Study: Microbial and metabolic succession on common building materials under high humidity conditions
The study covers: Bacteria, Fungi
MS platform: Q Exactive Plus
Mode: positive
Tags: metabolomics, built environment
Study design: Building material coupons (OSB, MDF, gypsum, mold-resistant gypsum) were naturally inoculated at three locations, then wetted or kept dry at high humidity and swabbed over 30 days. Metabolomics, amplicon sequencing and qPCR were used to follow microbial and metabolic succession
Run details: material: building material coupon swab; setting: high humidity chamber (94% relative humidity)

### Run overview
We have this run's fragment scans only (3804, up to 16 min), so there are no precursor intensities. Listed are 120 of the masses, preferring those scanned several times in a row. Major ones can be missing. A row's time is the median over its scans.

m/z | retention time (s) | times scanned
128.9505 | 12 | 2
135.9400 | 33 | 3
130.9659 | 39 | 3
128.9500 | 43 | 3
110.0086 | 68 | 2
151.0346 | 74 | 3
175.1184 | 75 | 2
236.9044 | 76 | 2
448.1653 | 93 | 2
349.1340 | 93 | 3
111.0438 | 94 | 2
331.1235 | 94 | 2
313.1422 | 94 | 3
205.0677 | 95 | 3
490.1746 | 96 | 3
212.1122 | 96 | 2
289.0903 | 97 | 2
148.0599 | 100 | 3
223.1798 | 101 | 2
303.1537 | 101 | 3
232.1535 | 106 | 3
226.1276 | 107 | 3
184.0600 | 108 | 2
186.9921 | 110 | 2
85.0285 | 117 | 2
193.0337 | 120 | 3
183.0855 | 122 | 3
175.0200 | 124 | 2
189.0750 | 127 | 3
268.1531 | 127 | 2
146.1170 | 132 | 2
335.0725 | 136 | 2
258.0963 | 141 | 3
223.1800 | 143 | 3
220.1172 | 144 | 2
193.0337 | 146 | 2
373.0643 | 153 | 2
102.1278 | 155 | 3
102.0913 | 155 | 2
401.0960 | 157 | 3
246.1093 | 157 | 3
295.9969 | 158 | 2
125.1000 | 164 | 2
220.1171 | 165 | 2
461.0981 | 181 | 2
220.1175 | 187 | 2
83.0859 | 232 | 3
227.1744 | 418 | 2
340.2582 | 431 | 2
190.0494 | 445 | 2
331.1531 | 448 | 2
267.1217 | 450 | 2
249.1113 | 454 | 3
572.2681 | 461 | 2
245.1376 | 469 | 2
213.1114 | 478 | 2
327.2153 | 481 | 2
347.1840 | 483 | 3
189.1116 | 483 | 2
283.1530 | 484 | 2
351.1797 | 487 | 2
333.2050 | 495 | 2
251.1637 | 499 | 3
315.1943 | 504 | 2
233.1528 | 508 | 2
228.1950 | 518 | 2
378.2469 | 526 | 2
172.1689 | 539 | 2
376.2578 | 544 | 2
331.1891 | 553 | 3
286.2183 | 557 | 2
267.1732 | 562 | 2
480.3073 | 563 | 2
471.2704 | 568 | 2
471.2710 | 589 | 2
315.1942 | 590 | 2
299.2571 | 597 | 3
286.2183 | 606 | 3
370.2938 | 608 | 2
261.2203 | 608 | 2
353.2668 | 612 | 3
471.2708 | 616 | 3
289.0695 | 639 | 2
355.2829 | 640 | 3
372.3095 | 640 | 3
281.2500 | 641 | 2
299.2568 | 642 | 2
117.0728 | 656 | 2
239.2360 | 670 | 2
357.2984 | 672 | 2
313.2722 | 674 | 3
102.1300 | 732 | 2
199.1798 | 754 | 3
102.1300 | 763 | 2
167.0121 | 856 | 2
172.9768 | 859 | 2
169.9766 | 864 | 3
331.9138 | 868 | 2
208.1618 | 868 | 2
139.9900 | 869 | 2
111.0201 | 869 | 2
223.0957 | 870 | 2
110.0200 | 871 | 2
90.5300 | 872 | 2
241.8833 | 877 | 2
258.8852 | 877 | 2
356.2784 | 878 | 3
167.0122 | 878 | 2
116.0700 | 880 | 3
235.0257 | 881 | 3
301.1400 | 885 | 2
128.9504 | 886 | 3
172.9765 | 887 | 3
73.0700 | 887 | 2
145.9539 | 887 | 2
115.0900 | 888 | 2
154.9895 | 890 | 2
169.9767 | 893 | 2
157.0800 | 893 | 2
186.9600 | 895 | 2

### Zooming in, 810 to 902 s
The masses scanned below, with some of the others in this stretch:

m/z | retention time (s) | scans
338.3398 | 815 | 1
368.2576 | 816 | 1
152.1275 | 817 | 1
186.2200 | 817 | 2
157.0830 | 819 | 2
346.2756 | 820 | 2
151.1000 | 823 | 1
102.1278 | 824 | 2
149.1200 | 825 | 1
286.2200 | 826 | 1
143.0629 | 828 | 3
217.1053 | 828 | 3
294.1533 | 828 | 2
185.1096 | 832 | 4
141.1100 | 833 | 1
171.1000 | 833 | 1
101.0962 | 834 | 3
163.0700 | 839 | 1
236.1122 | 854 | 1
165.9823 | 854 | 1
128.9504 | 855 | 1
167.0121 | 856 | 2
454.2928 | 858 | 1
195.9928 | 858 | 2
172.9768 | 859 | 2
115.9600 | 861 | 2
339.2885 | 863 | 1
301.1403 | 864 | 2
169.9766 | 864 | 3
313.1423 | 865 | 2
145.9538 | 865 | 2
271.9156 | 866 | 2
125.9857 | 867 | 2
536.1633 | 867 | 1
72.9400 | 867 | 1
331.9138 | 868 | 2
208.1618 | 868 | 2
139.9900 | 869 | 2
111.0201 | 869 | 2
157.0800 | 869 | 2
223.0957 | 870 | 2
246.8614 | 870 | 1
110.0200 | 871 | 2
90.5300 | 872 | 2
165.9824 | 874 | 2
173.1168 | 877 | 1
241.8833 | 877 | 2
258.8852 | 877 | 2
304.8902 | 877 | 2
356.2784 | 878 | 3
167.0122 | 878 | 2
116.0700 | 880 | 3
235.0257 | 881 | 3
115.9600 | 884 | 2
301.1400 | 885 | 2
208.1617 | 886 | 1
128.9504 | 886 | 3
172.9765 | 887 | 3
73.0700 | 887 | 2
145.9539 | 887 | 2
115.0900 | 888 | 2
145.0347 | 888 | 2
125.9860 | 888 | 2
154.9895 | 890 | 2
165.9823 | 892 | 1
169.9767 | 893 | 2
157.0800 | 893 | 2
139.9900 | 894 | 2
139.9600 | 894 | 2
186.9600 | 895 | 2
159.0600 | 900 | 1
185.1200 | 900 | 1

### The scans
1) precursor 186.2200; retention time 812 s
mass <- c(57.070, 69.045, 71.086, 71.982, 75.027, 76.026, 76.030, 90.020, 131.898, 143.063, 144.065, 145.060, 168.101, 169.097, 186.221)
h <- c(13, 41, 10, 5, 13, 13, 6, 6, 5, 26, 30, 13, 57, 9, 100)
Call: No confident match or formula.

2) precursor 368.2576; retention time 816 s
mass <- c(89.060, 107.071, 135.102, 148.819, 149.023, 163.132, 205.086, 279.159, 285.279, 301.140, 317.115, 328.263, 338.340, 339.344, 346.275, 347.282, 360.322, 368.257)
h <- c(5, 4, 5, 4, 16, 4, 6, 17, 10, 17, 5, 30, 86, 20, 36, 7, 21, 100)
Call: Fragments with one fitting formula: 163.132 C8H19O3+, 135.102 C6H15O3+, 89.060 C4H9O2+.

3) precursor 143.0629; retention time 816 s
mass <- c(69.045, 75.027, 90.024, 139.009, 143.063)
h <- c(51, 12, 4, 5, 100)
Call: Ion formula probably C6H11N2S+.
Assigned peaks:
  69.045: C3H5N2+ (C3H6S lost)
  75.027: C3H7S+ (C3H4N2 lost)
  143.063: C6H11N2S+ (precursor)
Ranked candidates for C6H10N2S [M+H]+:
  3-imidazol-1-ylpropane-1-thiol, SCCCn1ccnc1: 0.39
  something else: 0.61

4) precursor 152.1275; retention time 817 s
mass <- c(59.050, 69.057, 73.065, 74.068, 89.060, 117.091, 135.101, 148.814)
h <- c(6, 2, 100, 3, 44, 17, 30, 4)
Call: [M+NH4]+ of C6H14O3, probably 2-(2-Ethoxyethoxy)ethanol, CCOCCOCCO. Likely class: Organooxygen compounds.
Assigned peaks:
  59.050: C3H7O+
  73.065: C4H9O+
  89.060: C4H9O2+
  117.091: C6H13O2+ (H2O + NH3 lost)
  135.101: C6H15O3+ (NH3 lost)
Ranked candidates for C6H14O3 [M+NH4]+:
  2-(2-Ethoxyethoxy)ethanol, CCOCCOCCO: 0.81
  something else: 0.19

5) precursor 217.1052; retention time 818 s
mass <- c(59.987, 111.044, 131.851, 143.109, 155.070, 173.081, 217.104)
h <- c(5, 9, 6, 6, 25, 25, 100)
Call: Fragments with one fitting formula: 155.070 C8H11O3+. Tentative formulas, best first: C10H17O5+, score 0.18.

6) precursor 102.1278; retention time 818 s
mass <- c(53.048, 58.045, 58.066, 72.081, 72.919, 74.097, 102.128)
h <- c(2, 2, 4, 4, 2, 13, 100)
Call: C6H16N+; most likely C6H15N as [M+H]+. No structure assigned. Likely class: Organonitrogen compounds.
Assigned peaks:
  58.066: C3H8N+ (C3H8 lost)
  72.081: C4H10N+ (C2H6 lost)
  74.097: C4H12N+ (C2H4 lost)
  102.128: C6H16N+ (precursor)
Ranked candidates for C6H15N [M+H]+:
  Triethylamine, CCN(CC)CC: 0.44
  something else: 0.56

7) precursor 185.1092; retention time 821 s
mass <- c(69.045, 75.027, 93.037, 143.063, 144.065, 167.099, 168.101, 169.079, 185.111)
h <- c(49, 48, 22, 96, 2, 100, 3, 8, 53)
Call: Neutral losses: H2O to 167.099, C3H6 to 143.063.

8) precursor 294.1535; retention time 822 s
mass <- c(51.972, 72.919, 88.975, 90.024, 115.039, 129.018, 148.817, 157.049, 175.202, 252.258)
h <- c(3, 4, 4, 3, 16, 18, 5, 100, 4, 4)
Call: [M+NH4]+ of C12H20O7, probably Triethyl citrate, CCOC(=O)CC(O)(CC(=O)OCC)C(=O)OCC. Likely class: Carboxylic acids and derivatives.
Assigned peaks:
  115.039: C5H7O3+ (C7H17NO4 lost)
  129.018: C5H5O4+
  157.049: C7H9O4+
Ranked candidates for C12H20O7 [M+NH4]+:
  Triethyl citrate, CCOC(=O)CC(O)(CC(=O)OCC)C(=O)OCC: 0.85
  something else: 0.15

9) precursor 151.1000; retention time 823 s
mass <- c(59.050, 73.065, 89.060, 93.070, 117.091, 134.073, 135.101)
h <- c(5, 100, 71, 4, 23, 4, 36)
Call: Not annotated.

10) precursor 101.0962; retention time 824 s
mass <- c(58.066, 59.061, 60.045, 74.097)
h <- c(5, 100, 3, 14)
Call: Ion formula probably C6H13O+. This scan alone may not settle the call. Much of the strong signal is not assigned to this ion.

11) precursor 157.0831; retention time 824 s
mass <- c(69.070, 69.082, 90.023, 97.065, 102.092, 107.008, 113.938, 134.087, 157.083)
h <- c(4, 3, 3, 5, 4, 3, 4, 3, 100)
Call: Ion formula C6H14NaO3+; adduct and structure open. Another ion of the same compound would help confirm this.

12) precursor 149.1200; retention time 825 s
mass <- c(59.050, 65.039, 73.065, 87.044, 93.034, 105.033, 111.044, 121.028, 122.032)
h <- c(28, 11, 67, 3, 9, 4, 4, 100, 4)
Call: Unassigned.

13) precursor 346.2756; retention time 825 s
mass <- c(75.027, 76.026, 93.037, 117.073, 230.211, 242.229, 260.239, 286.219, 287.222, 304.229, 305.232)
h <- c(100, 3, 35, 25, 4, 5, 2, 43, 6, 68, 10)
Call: Neutral losses: C3H6 to 304.229. Tentative formulas, best first: C19H40NO2S+, score 0.11.

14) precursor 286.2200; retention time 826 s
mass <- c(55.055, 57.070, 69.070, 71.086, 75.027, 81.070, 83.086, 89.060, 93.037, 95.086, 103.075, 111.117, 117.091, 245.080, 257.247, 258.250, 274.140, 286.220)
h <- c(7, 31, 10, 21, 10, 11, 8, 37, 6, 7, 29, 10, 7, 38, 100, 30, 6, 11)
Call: Ion formula probably C12H32NO6+. Another ion of the same compound would help confirm this. Much of the strong signal is not assigned to this ion.

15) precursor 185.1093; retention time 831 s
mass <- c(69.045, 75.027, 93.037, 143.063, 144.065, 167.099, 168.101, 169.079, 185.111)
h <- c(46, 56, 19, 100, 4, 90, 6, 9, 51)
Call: Neutral losses: H2O to 167.099, C3H6 to 143.063. Fragments with one fitting formula: 69.045 C3H5N2+.

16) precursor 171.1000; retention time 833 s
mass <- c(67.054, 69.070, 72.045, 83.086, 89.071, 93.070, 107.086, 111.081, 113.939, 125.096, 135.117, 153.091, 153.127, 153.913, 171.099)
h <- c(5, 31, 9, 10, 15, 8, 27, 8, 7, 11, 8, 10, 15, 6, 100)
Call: Neutral losses: H2O to 153.091, CH2O2 to 125.096, C2H4O2 to 111.081. Fragments with one fitting formula: 111.081 C7H11O+, 107.086 C8H11+, 83.086 C6H11+, 67.054 C5H7+.

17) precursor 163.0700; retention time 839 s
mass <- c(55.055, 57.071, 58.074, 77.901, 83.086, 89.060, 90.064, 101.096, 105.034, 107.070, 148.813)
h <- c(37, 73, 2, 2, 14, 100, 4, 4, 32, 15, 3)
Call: Fragments with one fitting formula: 107.070 C4H11O3+, 89.060 C4H9O2+. Possible markers: 89.060 (polyethylene glycol unit). Tentative formulas, best first: C5H11N2O4+, score 0.37.

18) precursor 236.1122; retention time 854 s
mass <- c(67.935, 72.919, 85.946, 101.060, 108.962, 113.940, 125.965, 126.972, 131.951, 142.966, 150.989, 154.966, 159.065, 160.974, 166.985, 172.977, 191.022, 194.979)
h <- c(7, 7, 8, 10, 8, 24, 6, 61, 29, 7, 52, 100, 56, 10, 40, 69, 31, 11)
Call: C9H18NO6+; most likely C9H14O6 as [M+NH4]+. No structure assigned. Much of the strong signal is not assigned to this ion.

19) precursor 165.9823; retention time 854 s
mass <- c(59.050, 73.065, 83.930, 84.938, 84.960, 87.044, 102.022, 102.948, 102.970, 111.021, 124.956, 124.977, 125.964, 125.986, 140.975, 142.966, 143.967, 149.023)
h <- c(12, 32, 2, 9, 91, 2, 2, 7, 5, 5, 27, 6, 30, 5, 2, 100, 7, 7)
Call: Reads as inorganic or metal-containing ion.

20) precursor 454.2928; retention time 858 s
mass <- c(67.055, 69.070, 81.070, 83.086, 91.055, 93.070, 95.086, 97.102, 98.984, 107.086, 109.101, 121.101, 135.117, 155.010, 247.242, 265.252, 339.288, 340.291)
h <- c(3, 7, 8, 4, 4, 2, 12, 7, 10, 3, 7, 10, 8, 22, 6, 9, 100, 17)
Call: Ion formula C21H45NO7P+; adduct and structure open.

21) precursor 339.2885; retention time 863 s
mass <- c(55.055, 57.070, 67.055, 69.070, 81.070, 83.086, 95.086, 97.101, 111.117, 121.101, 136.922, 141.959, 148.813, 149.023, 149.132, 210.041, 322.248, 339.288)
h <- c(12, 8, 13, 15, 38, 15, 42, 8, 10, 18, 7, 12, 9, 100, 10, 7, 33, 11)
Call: Ion formula C21H39O3+; adduct and structure open. Likely class: Fatty Acyls.
Assigned peaks:
  55.055: C4H7+
  57.070: C4H9+
  67.055: C5H7+
  69.070: C5H9+
  81.070: C6H9+
  83.086: C6H11+
  95.086: C7H11+
  97.101: C7H13+
  111.117: C8H15+
  121.101: C9H13+
  149.132: C11H17+ (C10H22O3 lost)
  339.288: C21H39O3+ (precursor)

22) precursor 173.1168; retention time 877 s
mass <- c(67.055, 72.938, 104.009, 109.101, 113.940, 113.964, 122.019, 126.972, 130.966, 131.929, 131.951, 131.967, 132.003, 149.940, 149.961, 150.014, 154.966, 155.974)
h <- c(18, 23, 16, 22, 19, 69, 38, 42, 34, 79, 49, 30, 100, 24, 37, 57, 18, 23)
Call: C9H17O3+; most likely C9H16O3 as [M+H]+. No structure assigned. Much of the strong signal is not assigned to this ion.

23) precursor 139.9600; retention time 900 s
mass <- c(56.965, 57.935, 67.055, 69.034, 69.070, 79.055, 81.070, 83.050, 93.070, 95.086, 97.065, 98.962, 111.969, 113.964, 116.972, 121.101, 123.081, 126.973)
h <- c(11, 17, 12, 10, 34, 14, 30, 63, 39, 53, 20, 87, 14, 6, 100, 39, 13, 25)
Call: Unknown.

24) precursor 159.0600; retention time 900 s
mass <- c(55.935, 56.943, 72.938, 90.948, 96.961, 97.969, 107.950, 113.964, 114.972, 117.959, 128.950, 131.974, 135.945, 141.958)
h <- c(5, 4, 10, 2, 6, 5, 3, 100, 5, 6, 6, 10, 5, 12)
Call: Reads as inorganic or metal-containing ion.

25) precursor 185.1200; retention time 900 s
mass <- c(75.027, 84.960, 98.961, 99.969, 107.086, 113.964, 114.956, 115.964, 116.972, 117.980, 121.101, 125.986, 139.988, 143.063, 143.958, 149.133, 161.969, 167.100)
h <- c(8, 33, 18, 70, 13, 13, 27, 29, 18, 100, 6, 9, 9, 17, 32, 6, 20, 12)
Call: Not annotated.

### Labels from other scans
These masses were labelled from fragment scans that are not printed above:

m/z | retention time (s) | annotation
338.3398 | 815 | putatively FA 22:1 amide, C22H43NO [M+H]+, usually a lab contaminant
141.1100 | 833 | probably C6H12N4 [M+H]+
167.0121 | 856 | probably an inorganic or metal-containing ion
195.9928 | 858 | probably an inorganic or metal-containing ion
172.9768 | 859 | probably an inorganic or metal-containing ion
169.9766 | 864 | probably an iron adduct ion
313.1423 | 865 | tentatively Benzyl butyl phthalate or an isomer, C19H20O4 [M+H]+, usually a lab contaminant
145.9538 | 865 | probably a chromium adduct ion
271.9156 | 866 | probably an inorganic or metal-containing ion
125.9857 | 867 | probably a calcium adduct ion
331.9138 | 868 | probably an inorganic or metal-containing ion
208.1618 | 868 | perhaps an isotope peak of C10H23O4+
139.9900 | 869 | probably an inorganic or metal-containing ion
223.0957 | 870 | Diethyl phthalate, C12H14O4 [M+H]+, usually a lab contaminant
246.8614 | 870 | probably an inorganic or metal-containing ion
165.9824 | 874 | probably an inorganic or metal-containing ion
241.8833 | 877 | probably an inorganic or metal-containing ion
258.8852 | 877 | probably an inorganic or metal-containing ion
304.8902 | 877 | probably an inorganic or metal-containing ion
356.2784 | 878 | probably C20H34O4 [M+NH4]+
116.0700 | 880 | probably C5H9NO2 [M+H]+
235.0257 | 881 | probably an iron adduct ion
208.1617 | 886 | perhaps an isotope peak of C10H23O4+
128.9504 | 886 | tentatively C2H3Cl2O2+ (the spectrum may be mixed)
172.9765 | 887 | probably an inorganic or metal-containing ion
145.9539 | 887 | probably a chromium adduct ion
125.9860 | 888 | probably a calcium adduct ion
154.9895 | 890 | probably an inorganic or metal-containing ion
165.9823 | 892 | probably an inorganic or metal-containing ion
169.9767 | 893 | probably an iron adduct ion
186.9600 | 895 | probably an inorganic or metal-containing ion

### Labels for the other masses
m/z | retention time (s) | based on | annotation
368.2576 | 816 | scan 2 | unknown
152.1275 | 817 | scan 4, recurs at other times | likely 2-(2-Ethoxyethoxy)ethanol, C6H14O3 [M+NH4]+, usually a lab contaminant (perhaps background, or a peak's tail)
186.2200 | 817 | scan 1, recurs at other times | unknown (perhaps background, or a peak's tail)
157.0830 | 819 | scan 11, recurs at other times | probably C6H14NaO3+ (perhaps background, or a peak's tail)
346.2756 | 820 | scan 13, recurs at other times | unknown (perhaps background, or a peak's tail)
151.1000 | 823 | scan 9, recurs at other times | unknown (perhaps background, or a peak's tail)
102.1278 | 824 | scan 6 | probably C6H15N [M+H]+
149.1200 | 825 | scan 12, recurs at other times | unknown (perhaps background, or a peak's tail)
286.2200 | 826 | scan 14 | tentatively C12H32NO6+ (the spectrum may be mixed)
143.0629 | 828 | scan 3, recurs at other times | tentatively C6H11N2S+ (perhaps background, or a peak's tail)
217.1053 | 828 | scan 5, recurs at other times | unknown (perhaps background, or a peak's tail)
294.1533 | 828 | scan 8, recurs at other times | likely Triethyl citrate, C12H20O7 [M+NH4]+, usually a lab contaminant (perhaps background, or a peak's tail)
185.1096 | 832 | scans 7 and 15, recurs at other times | unknown (perhaps background, or a peak's tail)
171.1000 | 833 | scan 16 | unknown
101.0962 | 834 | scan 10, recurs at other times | tentatively C6H13O+ (the spectrum may be mixed) (perhaps background, or a peak's tail)
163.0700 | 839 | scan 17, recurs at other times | unknown (perhaps background, or a peak's tail)
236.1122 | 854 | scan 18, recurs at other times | probably C9H14O6 [M+NH4]+ (the spectrum may be mixed) (perhaps background, or a peak's tail)
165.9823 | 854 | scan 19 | probably an inorganic or metal-containing ion
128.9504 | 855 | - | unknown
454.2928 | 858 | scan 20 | probably C21H45NO7P+
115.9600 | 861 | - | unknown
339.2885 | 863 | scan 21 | C21H39O3+
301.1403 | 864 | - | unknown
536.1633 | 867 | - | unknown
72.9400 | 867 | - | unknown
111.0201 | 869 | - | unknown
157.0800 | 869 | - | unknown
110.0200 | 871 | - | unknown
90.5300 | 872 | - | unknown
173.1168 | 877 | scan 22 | probably C9H16O3 [M+H]+ (the spectrum may be mixed)
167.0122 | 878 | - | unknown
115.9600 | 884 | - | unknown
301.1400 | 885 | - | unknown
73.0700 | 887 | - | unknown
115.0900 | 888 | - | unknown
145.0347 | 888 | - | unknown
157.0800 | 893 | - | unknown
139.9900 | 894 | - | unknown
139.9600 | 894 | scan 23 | unknown
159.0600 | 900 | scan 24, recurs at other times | probably an inorganic or metal-containing ion (perhaps background, or a peak's tail)
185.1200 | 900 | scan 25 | unknown